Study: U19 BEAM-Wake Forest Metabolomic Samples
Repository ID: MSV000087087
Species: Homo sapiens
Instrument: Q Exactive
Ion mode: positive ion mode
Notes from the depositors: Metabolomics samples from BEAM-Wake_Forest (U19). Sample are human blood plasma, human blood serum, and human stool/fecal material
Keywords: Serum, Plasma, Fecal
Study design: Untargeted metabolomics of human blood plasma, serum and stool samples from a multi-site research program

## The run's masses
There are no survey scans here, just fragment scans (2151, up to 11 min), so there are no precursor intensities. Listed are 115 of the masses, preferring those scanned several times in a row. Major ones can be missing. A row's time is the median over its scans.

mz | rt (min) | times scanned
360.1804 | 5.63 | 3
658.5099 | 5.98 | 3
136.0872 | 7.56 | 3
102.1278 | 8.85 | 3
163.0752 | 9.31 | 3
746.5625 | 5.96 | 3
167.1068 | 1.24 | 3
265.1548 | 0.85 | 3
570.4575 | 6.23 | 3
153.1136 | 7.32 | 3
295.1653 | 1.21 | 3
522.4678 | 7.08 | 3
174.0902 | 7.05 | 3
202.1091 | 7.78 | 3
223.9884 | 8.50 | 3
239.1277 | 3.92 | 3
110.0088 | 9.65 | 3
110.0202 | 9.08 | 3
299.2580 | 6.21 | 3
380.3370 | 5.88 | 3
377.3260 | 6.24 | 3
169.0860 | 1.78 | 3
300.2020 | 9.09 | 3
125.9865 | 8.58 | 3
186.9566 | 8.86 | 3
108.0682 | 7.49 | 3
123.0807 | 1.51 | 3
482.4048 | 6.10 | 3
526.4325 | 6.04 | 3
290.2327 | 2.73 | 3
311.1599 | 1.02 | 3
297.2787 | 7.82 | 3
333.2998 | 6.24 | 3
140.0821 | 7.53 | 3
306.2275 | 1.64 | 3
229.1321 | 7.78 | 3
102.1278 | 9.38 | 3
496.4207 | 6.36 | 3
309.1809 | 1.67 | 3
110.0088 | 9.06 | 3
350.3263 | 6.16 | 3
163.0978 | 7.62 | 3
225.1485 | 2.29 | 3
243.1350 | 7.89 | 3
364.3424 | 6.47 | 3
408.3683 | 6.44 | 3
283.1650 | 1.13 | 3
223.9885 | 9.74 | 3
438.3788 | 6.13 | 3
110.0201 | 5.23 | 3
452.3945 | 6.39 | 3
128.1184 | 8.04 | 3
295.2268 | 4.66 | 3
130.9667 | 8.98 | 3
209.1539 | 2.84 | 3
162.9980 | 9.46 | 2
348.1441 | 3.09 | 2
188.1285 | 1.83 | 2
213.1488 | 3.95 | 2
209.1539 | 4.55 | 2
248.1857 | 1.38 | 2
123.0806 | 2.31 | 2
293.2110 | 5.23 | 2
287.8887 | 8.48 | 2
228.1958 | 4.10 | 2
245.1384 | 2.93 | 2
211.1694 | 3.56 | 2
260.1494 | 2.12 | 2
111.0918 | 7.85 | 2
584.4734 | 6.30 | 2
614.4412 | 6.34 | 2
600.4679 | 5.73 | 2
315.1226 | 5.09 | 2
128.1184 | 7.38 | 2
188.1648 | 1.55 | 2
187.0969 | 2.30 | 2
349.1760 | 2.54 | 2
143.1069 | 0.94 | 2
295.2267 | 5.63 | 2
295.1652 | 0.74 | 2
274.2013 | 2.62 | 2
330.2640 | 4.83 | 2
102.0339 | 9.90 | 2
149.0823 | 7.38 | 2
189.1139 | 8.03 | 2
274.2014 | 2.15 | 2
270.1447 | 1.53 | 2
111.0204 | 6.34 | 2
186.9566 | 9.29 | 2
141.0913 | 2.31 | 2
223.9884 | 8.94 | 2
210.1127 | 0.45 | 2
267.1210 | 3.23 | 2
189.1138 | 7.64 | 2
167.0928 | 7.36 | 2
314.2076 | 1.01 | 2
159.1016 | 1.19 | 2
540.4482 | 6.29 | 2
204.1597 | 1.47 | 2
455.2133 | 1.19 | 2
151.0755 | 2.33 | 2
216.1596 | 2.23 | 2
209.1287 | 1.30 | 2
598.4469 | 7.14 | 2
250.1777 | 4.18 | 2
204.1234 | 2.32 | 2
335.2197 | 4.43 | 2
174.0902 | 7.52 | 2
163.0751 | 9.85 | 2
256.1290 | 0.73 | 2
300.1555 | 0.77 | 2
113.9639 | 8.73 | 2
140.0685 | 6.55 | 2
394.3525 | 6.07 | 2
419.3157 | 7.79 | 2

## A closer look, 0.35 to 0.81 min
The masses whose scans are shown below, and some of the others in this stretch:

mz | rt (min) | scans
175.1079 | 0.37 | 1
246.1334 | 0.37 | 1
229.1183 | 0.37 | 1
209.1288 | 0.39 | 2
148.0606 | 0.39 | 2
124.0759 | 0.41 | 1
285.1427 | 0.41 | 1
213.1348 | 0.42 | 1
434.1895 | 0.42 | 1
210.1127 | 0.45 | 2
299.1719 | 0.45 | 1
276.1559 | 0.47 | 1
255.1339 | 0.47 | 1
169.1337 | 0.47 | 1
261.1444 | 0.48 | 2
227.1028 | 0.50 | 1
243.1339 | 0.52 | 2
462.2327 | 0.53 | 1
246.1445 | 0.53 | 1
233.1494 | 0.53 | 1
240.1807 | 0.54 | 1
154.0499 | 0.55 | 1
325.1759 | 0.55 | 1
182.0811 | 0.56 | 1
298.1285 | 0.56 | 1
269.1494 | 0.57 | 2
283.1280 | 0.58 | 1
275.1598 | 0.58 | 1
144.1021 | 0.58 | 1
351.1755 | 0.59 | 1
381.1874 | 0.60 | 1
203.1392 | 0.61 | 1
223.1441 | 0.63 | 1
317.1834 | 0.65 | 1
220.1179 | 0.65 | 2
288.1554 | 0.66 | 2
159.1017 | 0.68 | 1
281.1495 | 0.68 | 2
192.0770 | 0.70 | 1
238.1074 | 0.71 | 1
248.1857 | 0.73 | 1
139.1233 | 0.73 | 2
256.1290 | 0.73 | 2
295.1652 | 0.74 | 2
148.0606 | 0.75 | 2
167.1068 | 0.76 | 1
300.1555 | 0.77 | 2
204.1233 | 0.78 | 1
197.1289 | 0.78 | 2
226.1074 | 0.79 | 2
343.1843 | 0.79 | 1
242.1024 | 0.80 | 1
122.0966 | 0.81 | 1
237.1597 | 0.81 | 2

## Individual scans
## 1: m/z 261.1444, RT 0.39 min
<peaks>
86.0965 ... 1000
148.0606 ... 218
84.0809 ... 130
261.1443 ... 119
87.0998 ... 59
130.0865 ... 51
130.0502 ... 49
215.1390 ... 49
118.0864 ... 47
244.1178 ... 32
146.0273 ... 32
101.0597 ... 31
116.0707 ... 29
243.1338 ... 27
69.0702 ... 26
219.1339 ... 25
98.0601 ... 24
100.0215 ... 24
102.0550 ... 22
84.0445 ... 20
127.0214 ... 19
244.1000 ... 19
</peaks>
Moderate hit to Leu-Glu, CC(C)CC(N)C(=O)NC(CCC(=O)O)C(=O)O; C11H20N2O5 as [M+H]+. The formula is firmer than the structure. Class: Carboxylic acids and derivatives.
Peak assignments:
- 69.0702 C5H9+ (loss of C6H12N2O5)
- 84.0445 C4H6NO+ (loss of C7H15NO4)
- 84.0809 C5H10N+ (loss of C6H11NO5)
- 86.0965 C5H12N+ (loss of C6H9NO5)
- 102.0550 C4H8NO2+ (loss of C7H13NO3)
- 116.0707 C5H10NO2+ (loss of C6H11NO3)
- 118.0864 C5H12NO2+ (loss of C6H9NO3)
- 130.0502 C5H8NO3+ (loss of C6H13NO2)
- 130.0865 C6H12NO2+ (loss of C5H9NO3)
- 148.0606 C5H10NO4+ (loss of C6H11NO)
- 215.1390 C10H19N2O3+ (loss of CH2O2)
- 243.1338 C11H19N2O4+ (loss of H2O)
- 261.1443 C11H21N2O5+ (precursor)

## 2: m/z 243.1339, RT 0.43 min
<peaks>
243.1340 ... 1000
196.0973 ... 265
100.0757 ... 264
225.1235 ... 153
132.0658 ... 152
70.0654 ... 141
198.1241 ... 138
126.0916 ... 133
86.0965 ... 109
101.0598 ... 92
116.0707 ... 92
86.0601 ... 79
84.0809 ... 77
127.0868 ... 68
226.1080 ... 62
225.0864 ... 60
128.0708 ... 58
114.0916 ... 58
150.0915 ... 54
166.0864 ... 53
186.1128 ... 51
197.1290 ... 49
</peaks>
Ion C11H19N2O4+, likely [M+H]+ of C11H18N2O4; structure open. Likely class: Carboxylic acids and derivatives.
Peak assignments:
- 70.0654 C4H8N+ (loss of C7H11NO4)
- 84.0809 C5H10N+ (loss of C6H9NO4)
- 86.0601 C4H8NO+ (loss of C7H11NO3)
- 86.0965 C5H12N+ (loss of C6H7NO4)
- 100.0757 C5H10NO+ (loss of C6H9NO3)
- 101.0598 C5H9O2+ (loss of C6H10N2O2)
- 114.0916 C6H12NO+ (loss of C5H7NO3)
- 116.0707 C5H10NO2+ (loss of C6H9NO2)
- 126.0916 C7H12NO+ (loss of C4H7NO3)
- 127.0868 C6H11N2O+ (loss of C5H8O3)
- 128.0708 C6H10NO2+ (loss of C5H9NO2)
- 132.0658 C5H10NO3+ (loss of C6H9NO)
- 150.0915 C9H12NO+ (loss of C2H7NO3)
- 166.0864 C9H12NO2+ (loss of C2H7NO2)
- 186.1128 C9H16NO3+ (loss of C2H3NO)
- 196.0973 C10H14NO3+ (loss of CH5NO)
- 197.1290 C10H17N2O2+ (loss of CH2O2)
- 225.1235 C11H17N2O3+ (loss of H2O)
- 226.1080 C11H16NO4+ (loss of NH3)
- 243.1340 C11H19N2O4+ (precursor)

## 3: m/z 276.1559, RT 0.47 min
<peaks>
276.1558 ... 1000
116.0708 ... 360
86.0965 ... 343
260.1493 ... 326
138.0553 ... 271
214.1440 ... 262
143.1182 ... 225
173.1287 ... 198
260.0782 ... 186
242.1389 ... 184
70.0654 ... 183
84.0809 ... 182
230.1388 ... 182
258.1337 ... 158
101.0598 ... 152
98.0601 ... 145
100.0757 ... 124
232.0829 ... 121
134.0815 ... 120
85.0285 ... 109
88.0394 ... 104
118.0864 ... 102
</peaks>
By mass alone: 173.1287 C8H17N2O2+, 143.1182 C7H15N2O+, 138.0553 C7H8NO2+, 134.0815 C5H12NO3+, 118.0864 C5H12NO2+, 116.0708 C5H10NO2+, 101.0598 C5H9O2+, 100.0757 C5H10NO+, 98.0601 C5H8NO+, 88.0394 C3H6NO2+, 86.0965 C5H12N+, 85.0285 C4H5O2+, 84.0809 C5H10N+, 70.0654 C4H8N+. Commonly read as 86.0965 (leucine or isoleucine immonium), 84.0809 (lysine or pipecolate immonium), 70.0654 (proline immonium), though other structures fit. No formula scored well. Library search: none.

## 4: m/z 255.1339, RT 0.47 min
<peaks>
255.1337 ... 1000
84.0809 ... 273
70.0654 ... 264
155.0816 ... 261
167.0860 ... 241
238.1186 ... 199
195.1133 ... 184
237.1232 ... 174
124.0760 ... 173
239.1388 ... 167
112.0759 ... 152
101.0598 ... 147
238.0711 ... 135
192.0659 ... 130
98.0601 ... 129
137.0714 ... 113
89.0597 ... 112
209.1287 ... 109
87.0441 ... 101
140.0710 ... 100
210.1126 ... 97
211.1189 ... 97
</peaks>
Tentative composition C12H19N2O4+.
Peak assignments:
- 70.0654 C4H8N+ (loss of C8H11NO4)
- 84.0809 C5H10N+ (loss of C7H9NO4)
- 87.0441 C4H7O2+ (loss of C8H12N2O2)
- 89.0597 C4H9O2+ (loss of C8H10N2O2)
- 98.0601 C5H8NO+ (loss of C7H11NO3)
- 101.0598 C5H9O2+ (loss of C7H10N2O2)
- 112.0759 C6H10NO+ (loss of C6H9NO3)
- 124.0760 C7H10NO+ (loss of C5H9NO3)
- 137.0714 C7H9N2O+ (loss of C5H10O3)
- 140.0710 C7H10NO2+ (loss of C5H9NO2)
- 155.0816 C7H11N2O2+ (loss of C5H8O2)
- 192.0659 C10H10NO3+
- 195.1133 C10H15N2O2+ (loss of C2H4O2)
- 209.1287 C11H17N2O2+ (loss of CH2O2)
- 210.1126 C11H16NO3+ (loss of CH3NO)
- 237.1232 C12H17N2O3+ (loss of H2O)
- 255.1337 C12H19N2O4+ (precursor)

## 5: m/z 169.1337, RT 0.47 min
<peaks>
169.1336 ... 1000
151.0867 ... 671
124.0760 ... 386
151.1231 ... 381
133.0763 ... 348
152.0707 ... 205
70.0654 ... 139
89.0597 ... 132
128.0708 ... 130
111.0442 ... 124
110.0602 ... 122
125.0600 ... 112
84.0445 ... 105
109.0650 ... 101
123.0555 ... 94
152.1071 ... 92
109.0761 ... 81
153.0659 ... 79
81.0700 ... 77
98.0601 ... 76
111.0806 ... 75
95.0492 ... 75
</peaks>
The ion is C9H17N2O+.

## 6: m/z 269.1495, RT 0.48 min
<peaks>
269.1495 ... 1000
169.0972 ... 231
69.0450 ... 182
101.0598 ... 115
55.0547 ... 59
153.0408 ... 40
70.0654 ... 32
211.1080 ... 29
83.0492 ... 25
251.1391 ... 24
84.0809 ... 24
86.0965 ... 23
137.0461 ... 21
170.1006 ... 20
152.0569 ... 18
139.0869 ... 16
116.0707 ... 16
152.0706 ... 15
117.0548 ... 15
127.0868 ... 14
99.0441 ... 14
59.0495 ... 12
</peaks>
Tentative composition C13H21N2O4+.
Candidates for C13H21N2O4 [M]+, with the chance of each:
- 17% O=C(O)CCCCn1cc[n+](CCCCC(=O)O)c1 (in silico)
- 83% other
Peak assignments:
- 55.0547 C4H7+
- 59.0495 C3H7O+
- 69.0450 C3H5N2+
- 70.0654 C4H8N+ (loss of C9H13NO4)
- 83.0492 C5H7O+ (loss of C8H14N2O3)
- 84.0809 C5H10N+ (loss of C8H11NO4)
- 86.0965 C5H12N+ (loss of C8H9NO4)
- 99.0441 C5H7O2+ (loss of C8H14N2O2)
- 101.0598 C5H9O2+ (loss of C8H12N2O2)
- 116.0707 C5H10NO2+ (loss of C8H11NO2)
- 117.0548 C5H9O3+ (loss of C8H12N2O)
- 127.0868 C6H11N2O+ (loss of C7H10O3)
- 139.0869 C7H11N2O+ (loss of C6H10O3)
- 152.0706 C8H10NO2+ (loss of C5H11NO2)
- 169.0972 C8H13N2O2+ (loss of C5H8O2)
- 211.1080 C10H15N2O3+ (loss of C3H6O)
- 251.1391 C13H19N2O3+ (loss of H2O)
- 269.1495 C13H21N2O4+ (precursor)

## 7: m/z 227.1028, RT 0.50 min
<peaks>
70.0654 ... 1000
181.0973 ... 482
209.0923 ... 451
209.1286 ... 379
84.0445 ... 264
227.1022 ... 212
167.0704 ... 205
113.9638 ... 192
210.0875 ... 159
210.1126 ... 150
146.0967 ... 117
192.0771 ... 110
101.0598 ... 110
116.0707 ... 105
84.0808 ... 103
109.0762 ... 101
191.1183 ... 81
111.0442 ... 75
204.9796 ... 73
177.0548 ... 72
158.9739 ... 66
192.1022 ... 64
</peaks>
Likely Cyclo(Pro-Glu), O=C(O)CCC1NC(=O)C2CCCN2C1=O or a close isomer (C10H14N2O4, [M+H]+). Likely class: Carboxylic acids and derivatives.
Peak assignments:
- 70.0654 C4H8N+ (loss of C6H7NO4)
- 84.0445 C4H6NO+ (loss of C6H9NO3)
- 84.0808 C5H10N+ (loss of C5H5NO4)
- 101.0598 C5H9O2+ (loss of C5H6N2O2)
- 109.0762 C6H9N2+ (loss of C4H6O4)
- 111.0442 C6H7O2+ (loss of C4H8N2O2)
- 116.0707 C5H10NO2+ (loss of C5H5NO2)
- 167.0704 C9H11O3+ (loss of CH4N2O)
- 181.0973 C9H13N2O2+ (loss of CH2O2)
- 209.0923 C10H13N2O3+ (loss of H2O)
- 227.1022 C10H15N2O4+ (precursor)

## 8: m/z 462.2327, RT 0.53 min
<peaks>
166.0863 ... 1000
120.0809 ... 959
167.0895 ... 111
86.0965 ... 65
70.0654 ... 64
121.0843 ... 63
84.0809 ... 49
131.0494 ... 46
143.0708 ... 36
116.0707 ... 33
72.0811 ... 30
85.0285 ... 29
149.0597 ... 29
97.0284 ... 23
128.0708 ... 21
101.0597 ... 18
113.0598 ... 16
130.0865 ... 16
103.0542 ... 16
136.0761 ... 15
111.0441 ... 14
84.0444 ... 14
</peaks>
Formula candidates: C21H36NO10+ 0.79. Assuming C21H36NO10+: assigned product ions: 166.0863 C9H12NO2+, 131.0494 C9H7O+. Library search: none.

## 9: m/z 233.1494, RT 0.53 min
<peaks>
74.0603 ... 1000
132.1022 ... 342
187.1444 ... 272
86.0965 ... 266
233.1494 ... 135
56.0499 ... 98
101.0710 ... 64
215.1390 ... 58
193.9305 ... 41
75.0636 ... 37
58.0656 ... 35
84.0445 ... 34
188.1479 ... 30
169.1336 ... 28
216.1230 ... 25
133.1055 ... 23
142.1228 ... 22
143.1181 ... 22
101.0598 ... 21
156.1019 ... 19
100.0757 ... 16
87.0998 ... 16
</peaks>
Ion C10H21N2O4+, likely [M+H]+ of C10H20N2O4; structure open. Likely class: Carboxylic acids and derivatives.
Peak assignments:
- 56.0499 C3H6N+ (loss of C7H15NO4)
- 74.0603 C3H8NO+ (loss of C7H13NO3)
- 86.0965 C5H12N+ (loss of C5H9NO4)
- 101.0710 C4H9N2O+ (loss of C6H12O3)
- 132.1022 C6H14NO2+ (loss of C4H7NO2)
- 187.1444 C9H19N2O2+ (loss of CH2O2)
- 215.1390 C10H19N2O3+ (loss of H2O)
- 233.1494 C10H21N2O4+ (precursor)

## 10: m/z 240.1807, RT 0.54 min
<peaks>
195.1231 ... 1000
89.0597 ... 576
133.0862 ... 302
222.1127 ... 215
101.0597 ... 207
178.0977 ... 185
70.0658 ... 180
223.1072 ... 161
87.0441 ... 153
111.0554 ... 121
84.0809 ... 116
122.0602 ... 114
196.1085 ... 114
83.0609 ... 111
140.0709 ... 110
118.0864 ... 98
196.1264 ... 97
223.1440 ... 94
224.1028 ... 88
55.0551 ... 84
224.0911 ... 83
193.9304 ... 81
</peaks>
Tentative composition C10H26NO5+.
Candidates for C10H22O5 [M+NH4]+, with the chance of each:
- 11% 3,6,9,12-Tetraoxatetradecan-1-ol, CCOCCOCCOCCOCCO
- 89% other
Peak assignments:
- 55.0551 C4H7+
- 87.0441 C4H7O2+
- 89.0597 C4H9O2+
- 101.0597 C5H9O2+
- 195.1231 C8H19O5+ (loss of C2H7N)

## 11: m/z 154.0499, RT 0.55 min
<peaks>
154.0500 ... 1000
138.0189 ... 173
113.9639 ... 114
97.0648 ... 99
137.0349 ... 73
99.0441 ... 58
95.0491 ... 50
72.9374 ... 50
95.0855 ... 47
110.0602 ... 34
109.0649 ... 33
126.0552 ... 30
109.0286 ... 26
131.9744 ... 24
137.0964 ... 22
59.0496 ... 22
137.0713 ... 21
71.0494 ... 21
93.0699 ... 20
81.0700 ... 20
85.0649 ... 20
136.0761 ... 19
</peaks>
Tentative composition C7H8NO3+. A better scan would help confirm this.

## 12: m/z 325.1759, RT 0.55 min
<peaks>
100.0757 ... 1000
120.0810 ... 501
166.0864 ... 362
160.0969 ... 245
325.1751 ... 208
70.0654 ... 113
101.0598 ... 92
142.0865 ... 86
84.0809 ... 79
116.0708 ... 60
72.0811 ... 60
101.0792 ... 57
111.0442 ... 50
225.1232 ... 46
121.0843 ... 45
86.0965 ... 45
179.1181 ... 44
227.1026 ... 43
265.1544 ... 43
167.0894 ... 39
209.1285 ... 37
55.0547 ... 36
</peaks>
Tentative composition C16H25N2O5+. The call may need more than this one scan.
Peak assignments:
- 70.0654 C4H8N+
- 72.0811 C4H10N+
- 84.0809 C5H10N+
- 86.0965 C5H12N+
- 100.0757 C5H10NO+
- 101.0598 C5H9O2+
- 111.0442 C6H7O2+
- 116.0708 C5H10NO2+
- 120.0810 C8H10N+
- 142.0865 C7H12NO2+ (loss of C9H13NO3)
- 160.0969 C7H14NO3+ (loss of C9H11NO2)
- 166.0864 C9H12NO2+ (loss of C7H13NO3)
- 179.1181 C10H15N2O+ (loss of C6H10O4)
- 225.1232 C11H17N2O3+ (loss of C5H8O2)
- 227.1026 C10H15N2O4+ (loss of C6H10O)
- 265.1544 C14H21N2O3+ (loss of C2H4O2)
- 325.1751 C16H25N2O5+ (precursor)

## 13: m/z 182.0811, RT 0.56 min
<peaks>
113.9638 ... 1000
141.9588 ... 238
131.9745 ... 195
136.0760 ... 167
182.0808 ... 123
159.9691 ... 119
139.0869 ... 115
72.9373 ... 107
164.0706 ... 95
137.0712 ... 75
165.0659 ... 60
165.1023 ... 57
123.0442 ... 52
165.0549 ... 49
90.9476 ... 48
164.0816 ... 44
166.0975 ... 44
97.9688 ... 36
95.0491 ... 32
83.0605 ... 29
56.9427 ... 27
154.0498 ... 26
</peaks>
Ion C9H12NO3+, likely [M+H]+ of C9H11NO3; structure open. Much of the strong signal is not assigned to this ion.

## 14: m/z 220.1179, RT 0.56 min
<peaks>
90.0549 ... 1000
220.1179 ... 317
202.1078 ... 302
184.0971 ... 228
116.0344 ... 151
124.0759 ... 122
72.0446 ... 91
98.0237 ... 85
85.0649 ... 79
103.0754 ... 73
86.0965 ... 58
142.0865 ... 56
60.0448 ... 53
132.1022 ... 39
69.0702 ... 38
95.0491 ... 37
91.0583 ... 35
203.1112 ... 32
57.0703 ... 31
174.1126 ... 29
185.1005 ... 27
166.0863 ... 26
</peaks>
[M+H]+ of pantothenic acid (C9H17NO5); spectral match. OCC(C)(C)C(O)C(=O)NCCC(=O)O Isomers are not excluded. Belongs to Organic oxygen compounds > Organooxygen compounds.
Peak assignments:
- 57.0703 C4H9+ (loss of C5H9NO5)
- 69.0702 C5H9+ (loss of C4H9NO5)
- 72.0446 C3H6NO+ (loss of C6H12O4)
- 85.0649 C5H9O+ (loss of C4H9NO4)
- 86.0965 C5H12N+ (loss of C4H6O5)
- 90.0549 C3H8NO2+ (loss of C6H10O3)
- 95.0491 C6H7O+
- 98.0237 C4H4NO2+
- 103.0754 C5H11O2+ (loss of C4H7NO3)
- 116.0344 C4H6NO3+ (loss of C5H12O2)
- 124.0759 C7H10NO+
- 142.0865 C7H12NO2+ (loss of C2H6O3)
- 166.0863 C9H12NO2+ (loss of 3 H2O)
- 174.1126 C8H16NO3+ (loss of CH2O2)
- 184.0971 C9H14NO3+ (loss of 2 H2O)
- 202.1078 C9H16NO4+ (loss of H2O)
- 220.1179 C9H18NO5+ (precursor)

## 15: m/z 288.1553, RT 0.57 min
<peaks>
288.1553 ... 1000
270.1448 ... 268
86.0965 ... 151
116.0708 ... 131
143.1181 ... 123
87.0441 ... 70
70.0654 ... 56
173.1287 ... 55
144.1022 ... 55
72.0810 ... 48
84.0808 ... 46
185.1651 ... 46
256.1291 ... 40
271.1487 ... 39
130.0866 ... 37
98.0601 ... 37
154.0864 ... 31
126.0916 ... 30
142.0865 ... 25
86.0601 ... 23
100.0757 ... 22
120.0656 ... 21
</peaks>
The ion is C12H22N3O5+.
Peak assignments:
- 70.0654 C4H8N+
- 72.0810 C4H10N+
- 84.0808 C5H10N+
- 86.0601 C4H8NO+
- 86.0965 C5H12N+
- 87.0441 C4H7O2+
- 98.0601 C5H8NO+ (loss of C7H14N2O4)
- 100.0757 C5H10NO+ (loss of C7H12N2O4)
- 116.0708 C5H10NO2+ (loss of C7H12N2O3)
- 120.0656 C4H10NO3+ (loss of C8H12N2O2)
- 126.0916 C7H12NO+ (loss of C5H10N2O4)
- 130.0866 C6H12NO2+ (loss of C6H10N2O3)
- 142.0865 C7H12NO2+ (loss of C5H10N2O3)
- 143.1181 C7H15N2O+ (loss of C5H7NO4)
- 144.1022 C7H14NO2+ (loss of C5H8N2O3)
- 154.0864 C8H12NO2+ (loss of C4H10N2O3)
- 173.1287 C8H17N2O2+ (loss of C4H5NO3)
- 185.1651 C10H21N2O+ (loss of C2HNO4)
- 256.1291 C11H18N3O4+ (loss of CH4O)
- 270.1448 C12H20N3O4+ (loss of H2O)
- 288.1553 C12H22N3O5+ (precursor)

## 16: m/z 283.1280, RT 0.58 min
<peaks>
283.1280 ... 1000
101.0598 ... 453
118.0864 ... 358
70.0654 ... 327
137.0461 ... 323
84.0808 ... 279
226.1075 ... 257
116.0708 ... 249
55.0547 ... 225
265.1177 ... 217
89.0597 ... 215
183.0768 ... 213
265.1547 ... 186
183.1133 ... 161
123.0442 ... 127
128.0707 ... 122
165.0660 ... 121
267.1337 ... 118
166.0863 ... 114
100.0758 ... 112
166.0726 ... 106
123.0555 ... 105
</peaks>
Mass differences fit H2O to 265.1177. By mass alone: 166.0726 C6H8N5O+, 137.0461 C5H5N4O+, 128.0707 C6H10NO2+, 123.0555 C6H7N2O+, 123.0442 C7H7O2+, 118.0864 C5H12NO2+, 116.0708 C5H10NO2+, 101.0598 C5H9O2+, 100.0758 C5H10NO+, 89.0597 C4H9O2+, 84.0808 C5H10N+, 70.0654 C4H8N+, 55.0547 C4H7+. Commonly read as 89.0597 (polyethylene glycol unit), 84.0808 (lysine or pipecolate immonium), 70.0654 (proline immonium), though other structures fit. Formula candidates: C13H19N2O5+ 0.46. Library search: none.

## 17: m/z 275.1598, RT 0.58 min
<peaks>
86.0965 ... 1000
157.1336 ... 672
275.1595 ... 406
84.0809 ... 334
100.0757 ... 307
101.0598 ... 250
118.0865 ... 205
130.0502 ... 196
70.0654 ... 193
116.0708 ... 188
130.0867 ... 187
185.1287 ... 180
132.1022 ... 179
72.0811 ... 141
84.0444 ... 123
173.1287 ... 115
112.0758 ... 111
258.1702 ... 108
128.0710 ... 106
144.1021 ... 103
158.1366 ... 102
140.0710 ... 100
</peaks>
Tentative composition C12H23N2O5+. Another ion of the same compound would help confirm this.
Peak assignments:
- 70.0654 C4H8N+
- 72.0811 C4H10N+
- 84.0444 C4H6NO+ (loss of C8H17NO4)
- 84.0809 C5H10N+ (loss of C7H13NO5)
- 86.0965 C5H12N+ (loss of C7H11NO5)
- 100.0757 C5H10NO+ (loss of C7H13NO4)
- 101.0598 C5H9O2+ (loss of C7H14N2O3)
- 112.0758 C6H10NO+ (loss of C6H13NO4)
- 116.0708 C5H10NO2+ (loss of C7H13NO3)
- 118.0865 C5H12NO2+ (loss of C7H11NO3)
- 128.0710 C6H10NO2+ (loss of C6H13NO3)
- 130.0502 C5H8NO3+ (loss of C7H15NO2)
- 130.0867 C6H12NO2+ (loss of C6H11NO3)
- 132.1022 C6H14NO2+ (loss of C6H9NO3)
- 140.0710 C7H10NO2+ (loss of C5H13NO3)
- 144.1021 C7H14NO2+ (loss of C5H9NO3)
- 157.1336 C8H17N2O+ (loss of C4H6O4)
- 173.1287 C8H17N2O2+ (loss of C4H6O3)
- 185.1287 C9H17N2O2+ (loss of C3H6O3)
- 275.1595 C12H23N2O5+ (precursor)

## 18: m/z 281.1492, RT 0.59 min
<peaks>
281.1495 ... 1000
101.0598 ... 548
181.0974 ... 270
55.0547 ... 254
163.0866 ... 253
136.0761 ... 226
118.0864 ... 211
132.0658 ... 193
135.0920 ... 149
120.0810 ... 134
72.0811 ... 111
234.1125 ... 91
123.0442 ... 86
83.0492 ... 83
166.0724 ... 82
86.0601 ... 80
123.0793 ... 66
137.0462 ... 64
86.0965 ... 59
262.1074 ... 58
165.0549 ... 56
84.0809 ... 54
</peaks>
Tentatively Val-Tyr, CC(C)C(N)C(=O)NC(Cc1ccc(O)cc1)C(=O)O or a related isomer (C14H20N2O4, [M+H]+). Likely class: Carboxylic acids and derivatives. A better scan would help confirm this.
Peak assignments:
- 55.0547 C4H7+
- 72.0811 C4H10N+
- 83.0492 C5H7O+ (loss of C9H14N2O3)
- 84.0809 C5H10N+ (loss of C9H11NO4)
- 86.0601 C4H8NO+ (loss of C10H13NO3)
- 86.0965 C5H12N+ (loss of C9H9NO4)
- 101.0598 C5H9O2+ (loss of C9H12N2O2)
- 118.0864 C5H12NO2+ (loss of C9H9NO2)
- 120.0810 C8H10N+ (loss of C6H11NO4)
- 123.0442 C7H7O2+ (loss of C7H14N2O2)
- 132.0658 C5H10NO3+ (loss of C9H11NO)
- 135.0920 C8H11N2+ (loss of C6H10O4)
- 136.0761 C8H10NO+ (loss of C6H11NO3)
- 163.0866 C9H11N2O+ (loss of C5H10O3)
- 165.0549 C9H9O3+ (loss of C5H12N2O)
- 181.0974 C9H13N2O2+ (loss of C5H8O2)
- 234.1125 C13H16NO3+ (loss of CH5NO)
- 281.1495 C14H21N2O4+ (precursor)

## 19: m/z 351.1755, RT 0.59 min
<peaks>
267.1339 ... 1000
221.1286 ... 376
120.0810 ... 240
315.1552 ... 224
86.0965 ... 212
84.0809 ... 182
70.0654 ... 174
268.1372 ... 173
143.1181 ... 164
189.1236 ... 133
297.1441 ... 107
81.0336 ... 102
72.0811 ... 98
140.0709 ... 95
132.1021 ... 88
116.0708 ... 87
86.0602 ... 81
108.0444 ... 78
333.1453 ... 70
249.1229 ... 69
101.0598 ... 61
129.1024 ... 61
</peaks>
Ion C14H27N2O8+, likely [M+H]+ of C14H26N2O8; structure open. Likely class: Carboxylic acids and derivatives.
Candidates for C14H26N2O8 [M+H]+, with the chance of each:
- 10% CC(C)CC(NC(=O)CNCC(=O)C(O)C(O)C(O)CO)C(=O)O (in silico)
- 3% CCC(C)C(NC(=O)CNCC(=O)C(O)C(O)C(O)CO)C(=O)O (in silico)
- 87% other
Peak assignments:
- 70.0654 C4H8N+
- 72.0811 C4H10N+
- 81.0336 C5H5O+
- 84.0809 C5H10N+
- 86.0602 C4H8NO+
- 86.0965 C5H12N+
- 101.0598 C5H9O2+
- 108.0444 C6H6NO+
- 116.0708 C5H10NO2+
- 120.0810 C8H10N+
- 129.1024 C6H13N2O+
- 132.1021 C6H14NO2+
- 140.0709 C7H10NO2+
- 143.1181 C7H15N2O+
- 189.1236 C8H17N2O3+ (loss of C6H10O5)
- 221.1286 C12H17N2O2+
- 249.1229 C13H17N2O3+
- 267.1339 C13H19N2O4+
- 297.1441 C14H21N2O5+ (loss of 3 H2O)
- 315.1552 C14H23N2O6+ (loss of 2 H2O)

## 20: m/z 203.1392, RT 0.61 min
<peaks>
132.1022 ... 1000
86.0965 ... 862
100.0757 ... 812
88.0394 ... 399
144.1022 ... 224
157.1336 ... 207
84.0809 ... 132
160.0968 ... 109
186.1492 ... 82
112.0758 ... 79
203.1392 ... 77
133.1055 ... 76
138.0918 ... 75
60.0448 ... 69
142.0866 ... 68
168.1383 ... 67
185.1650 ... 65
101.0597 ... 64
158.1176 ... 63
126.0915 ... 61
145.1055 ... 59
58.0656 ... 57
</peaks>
Ion C9H19N2O3+, likely [M+H]+ of C9H18N2O3; structure open. Likely class: Carboxylic acids and derivatives.
Candidates for C9H18N2O3 [M+H]+, with the chance of each:
- 11% Ala-Leu, CC(C)CC(NC(=O)C(C)N)C(=O)O
- 8% Ala-Ile, CCC(C)C(NC(=O)C(C)N)C(=O)O
- 81% other
Peak assignments:
- 58.0656 C3H8N+ (loss of C6H11NO3)
- 60.0448 C2H6NO+ (loss of C7H13NO2)
- 84.0809 C5H10N+ (loss of C4H9NO3)
- 86.0965 C5H12N+ (loss of C4H7NO3)
- 88.0394 C3H6NO2+ (loss of C6H13NO)
- 100.0757 C5H10NO+ (loss of C4H9NO2)
- 101.0597 C5H9O2+ (loss of C4H10N2O)
- 112.0758 C6H10NO+ (loss of C3H9NO2)
- 126.0915 C7H12NO+ (loss of C2H7NO2)
- 132.1022 C6H14NO2+ (loss of C3H5NO)
- 138.0918 C8H12NO+
- 142.0866 C7H12NO2+ (loss of C2H7NO)
- 144.1022 C7H14NO2+ (loss of C2H5NO)
- 157.1336 C8H17N2O+ (loss of CH2O2)
- 158.1176 C8H16NO2+ (loss of CH3NO)
- 160.0968 C7H14NO3+ (loss of C2H5N)
- 203.1392 C9H19N2O3+ (precursor)

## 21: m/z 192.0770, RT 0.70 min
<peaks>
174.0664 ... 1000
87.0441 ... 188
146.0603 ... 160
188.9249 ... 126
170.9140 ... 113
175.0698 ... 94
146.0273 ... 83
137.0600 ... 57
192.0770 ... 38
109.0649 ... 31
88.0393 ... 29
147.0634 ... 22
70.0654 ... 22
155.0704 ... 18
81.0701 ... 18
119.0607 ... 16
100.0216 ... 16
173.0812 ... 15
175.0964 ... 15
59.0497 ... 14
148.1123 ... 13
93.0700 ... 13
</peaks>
Tentative composition C9H10N3O2+.
Peak assignments:
- 87.0441 C4H7O2+ (loss of C5H3N3)
- 137.0600 C8H9O2+ (loss of CHN3)
- 174.0664 C9H8N3O+ (loss of H2O)
- 192.0770 C9H10N3O2+ (precursor)

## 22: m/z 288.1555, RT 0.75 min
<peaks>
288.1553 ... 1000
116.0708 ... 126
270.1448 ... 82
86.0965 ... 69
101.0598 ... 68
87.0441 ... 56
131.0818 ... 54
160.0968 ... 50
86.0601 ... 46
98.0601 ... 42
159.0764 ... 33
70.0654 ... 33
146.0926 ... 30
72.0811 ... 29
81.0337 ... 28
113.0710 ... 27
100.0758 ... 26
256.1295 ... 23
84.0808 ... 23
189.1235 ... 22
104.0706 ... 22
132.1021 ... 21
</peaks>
Ion C12H22N3O5+, likely [M+H]+ of C12H21N3O5; structure open.
Peak assignments:
- 70.0654 C4H8N+
- 72.0811 C4H10N+
- 81.0337 C5H5O+
- 84.0808 C5H10N+
- 86.0601 C4H8NO+
- 86.0965 C5H12N+
- 87.0441 C4H7O2+
- 98.0601 C5H8NO+ (loss of C7H14N2O4)
- 100.0758 C5H10NO+ (loss of C7H12N2O4)
- 101.0598 C5H9O2+ (loss of C7H13N3O3)
- 104.0706 C4H10NO2+ (loss of C8H12N2O3)
- 113.0710 C5H9N2O+ (loss of C7H13NO4)
- 116.0708 C5H10NO2+ (loss of C7H12N2O3)
- 131.0818 C5H11N2O2+ (loss of C7H11NO3)
- 132.1021 C6H14NO2+ (loss of C6H8N2O3)
- 146.0926 C5H12N3O2+ (loss of C7H10O3)
- 159.0764 C6H11N2O3+ (loss of C6H11NO2)
- 160.0968 C7H14NO3+ (loss of C5H8N2O2)
- 189.1235 C8H17N2O3+ (loss of C4H5NO2)
- 256.1295 C11H18N3O4+ (loss of CH4O)
- 270.1448 C12H20N3O4+ (loss of H2O)
- 288.1553 C12H22N3O5+ (precursor)

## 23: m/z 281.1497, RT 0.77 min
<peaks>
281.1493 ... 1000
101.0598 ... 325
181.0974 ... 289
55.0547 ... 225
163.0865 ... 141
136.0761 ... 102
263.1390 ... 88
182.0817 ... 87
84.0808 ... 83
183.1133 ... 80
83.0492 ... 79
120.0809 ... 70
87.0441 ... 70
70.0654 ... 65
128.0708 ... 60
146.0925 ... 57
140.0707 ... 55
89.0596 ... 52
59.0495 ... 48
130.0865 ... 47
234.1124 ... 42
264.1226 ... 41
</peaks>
Tentative composition C14H21N2O4+.
Peak assignments:
- 55.0547 C4H7+
- 59.0495 C3H7O+
- 70.0654 C4H8N+
- 83.0492 C5H7O+ (loss of C9H14N2O3)
- 84.0808 C5H10N+ (loss of C9H11NO4)
- 87.0441 C4H7O2+ (loss of C10H14N2O2)
- 101.0598 C5H9O2+ (loss of C9H12N2O2)
- 120.0809 C8H10N+ (loss of C6H11NO4)
- 128.0708 C6H10NO2+ (loss of C8H11NO2)
- 130.0865 C6H12NO2+ (loss of C8H9NO2)
- 136.0761 C8H10NO+ (loss of C6H11NO3)
- 140.0707 C7H10NO2+ (loss of C7H11NO2)
- 163.0865 C9H11N2O+ (loss of C5H10O3)
- 181.0974 C9H13N2O2+ (loss of C5H8O2)
- 182.0817 C9H12NO3+ (loss of C5H9NO)
- 183.1133 C9H15N2O2+ (loss of C5H6O2)
- 234.1124 C13H16NO3+ (loss of CH5NO)
- 263.1390 C14H19N2O3+ (loss of H2O)
- 264.1226 C14H18NO4+ (loss of NH3)
- 281.1493 C14H21N2O4+ (precursor)

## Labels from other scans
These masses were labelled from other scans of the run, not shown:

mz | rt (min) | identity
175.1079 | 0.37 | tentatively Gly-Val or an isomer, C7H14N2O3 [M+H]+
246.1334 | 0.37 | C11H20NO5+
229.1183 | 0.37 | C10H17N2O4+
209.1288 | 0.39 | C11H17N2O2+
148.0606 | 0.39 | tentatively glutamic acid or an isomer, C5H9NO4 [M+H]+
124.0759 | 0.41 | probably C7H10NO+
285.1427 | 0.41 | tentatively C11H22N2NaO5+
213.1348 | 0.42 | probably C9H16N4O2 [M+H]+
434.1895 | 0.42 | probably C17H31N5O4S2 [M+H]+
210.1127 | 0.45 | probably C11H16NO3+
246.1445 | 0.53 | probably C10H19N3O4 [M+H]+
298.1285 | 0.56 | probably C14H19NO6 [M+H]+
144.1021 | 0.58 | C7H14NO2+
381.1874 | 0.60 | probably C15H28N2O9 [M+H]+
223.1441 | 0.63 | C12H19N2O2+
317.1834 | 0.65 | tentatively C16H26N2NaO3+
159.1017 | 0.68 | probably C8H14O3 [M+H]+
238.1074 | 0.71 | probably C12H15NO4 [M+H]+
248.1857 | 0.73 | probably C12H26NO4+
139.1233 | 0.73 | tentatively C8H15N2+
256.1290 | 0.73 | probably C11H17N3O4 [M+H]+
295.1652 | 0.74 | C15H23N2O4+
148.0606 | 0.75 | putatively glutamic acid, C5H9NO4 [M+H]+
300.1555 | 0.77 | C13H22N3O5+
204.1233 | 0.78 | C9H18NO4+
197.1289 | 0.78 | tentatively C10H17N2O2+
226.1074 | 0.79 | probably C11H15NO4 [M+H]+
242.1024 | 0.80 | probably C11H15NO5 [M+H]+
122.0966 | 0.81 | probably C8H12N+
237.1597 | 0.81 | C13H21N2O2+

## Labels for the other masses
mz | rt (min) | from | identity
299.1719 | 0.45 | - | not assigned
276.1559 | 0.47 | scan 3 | not assigned
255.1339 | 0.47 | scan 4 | tentatively C12H19N2O4+
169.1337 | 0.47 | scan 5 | probably C9H17N2O+
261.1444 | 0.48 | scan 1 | tentatively Leu-Glu or an isomer, C11H20N2O5 [M+H]+
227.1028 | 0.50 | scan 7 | likely Cyclo(Pro-Glu) or an isomer, C10H14N2O4 [M+H]+
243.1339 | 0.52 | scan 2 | probably C11H18N2O4 [M+H]+
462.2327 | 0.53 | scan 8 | not assigned
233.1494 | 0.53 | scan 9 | probably C10H20N2O4 [M+H]+
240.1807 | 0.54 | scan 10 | tentatively C10H26NO5+
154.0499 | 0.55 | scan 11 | tentatively C7H8NO3+
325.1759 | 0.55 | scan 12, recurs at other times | tentatively C16H25N2O5+ (perhaps background, or a peak's tail)
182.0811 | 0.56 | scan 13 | probably C9H11NO3 [M+H]+ (the spectrum may be mixed)
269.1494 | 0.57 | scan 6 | tentatively C13H21N2O4+
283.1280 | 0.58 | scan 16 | not assigned
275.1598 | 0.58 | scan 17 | tentatively C12H23N2O5+
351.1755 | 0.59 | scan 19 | probably C14H26N2O8 [M+H]+
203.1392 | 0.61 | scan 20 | probably C9H18N2O3 [M+H]+
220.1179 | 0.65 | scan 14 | putatively pantothenic acid, C9H17NO5 [M+H]+
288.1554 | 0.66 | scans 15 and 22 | probably C12H21N3O5 [M+H]+
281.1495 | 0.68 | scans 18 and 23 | tentatively Val-Tyr or an isomer, C14H20N2O4 [M+H]+
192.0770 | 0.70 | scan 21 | tentatively C9H10N3O2+
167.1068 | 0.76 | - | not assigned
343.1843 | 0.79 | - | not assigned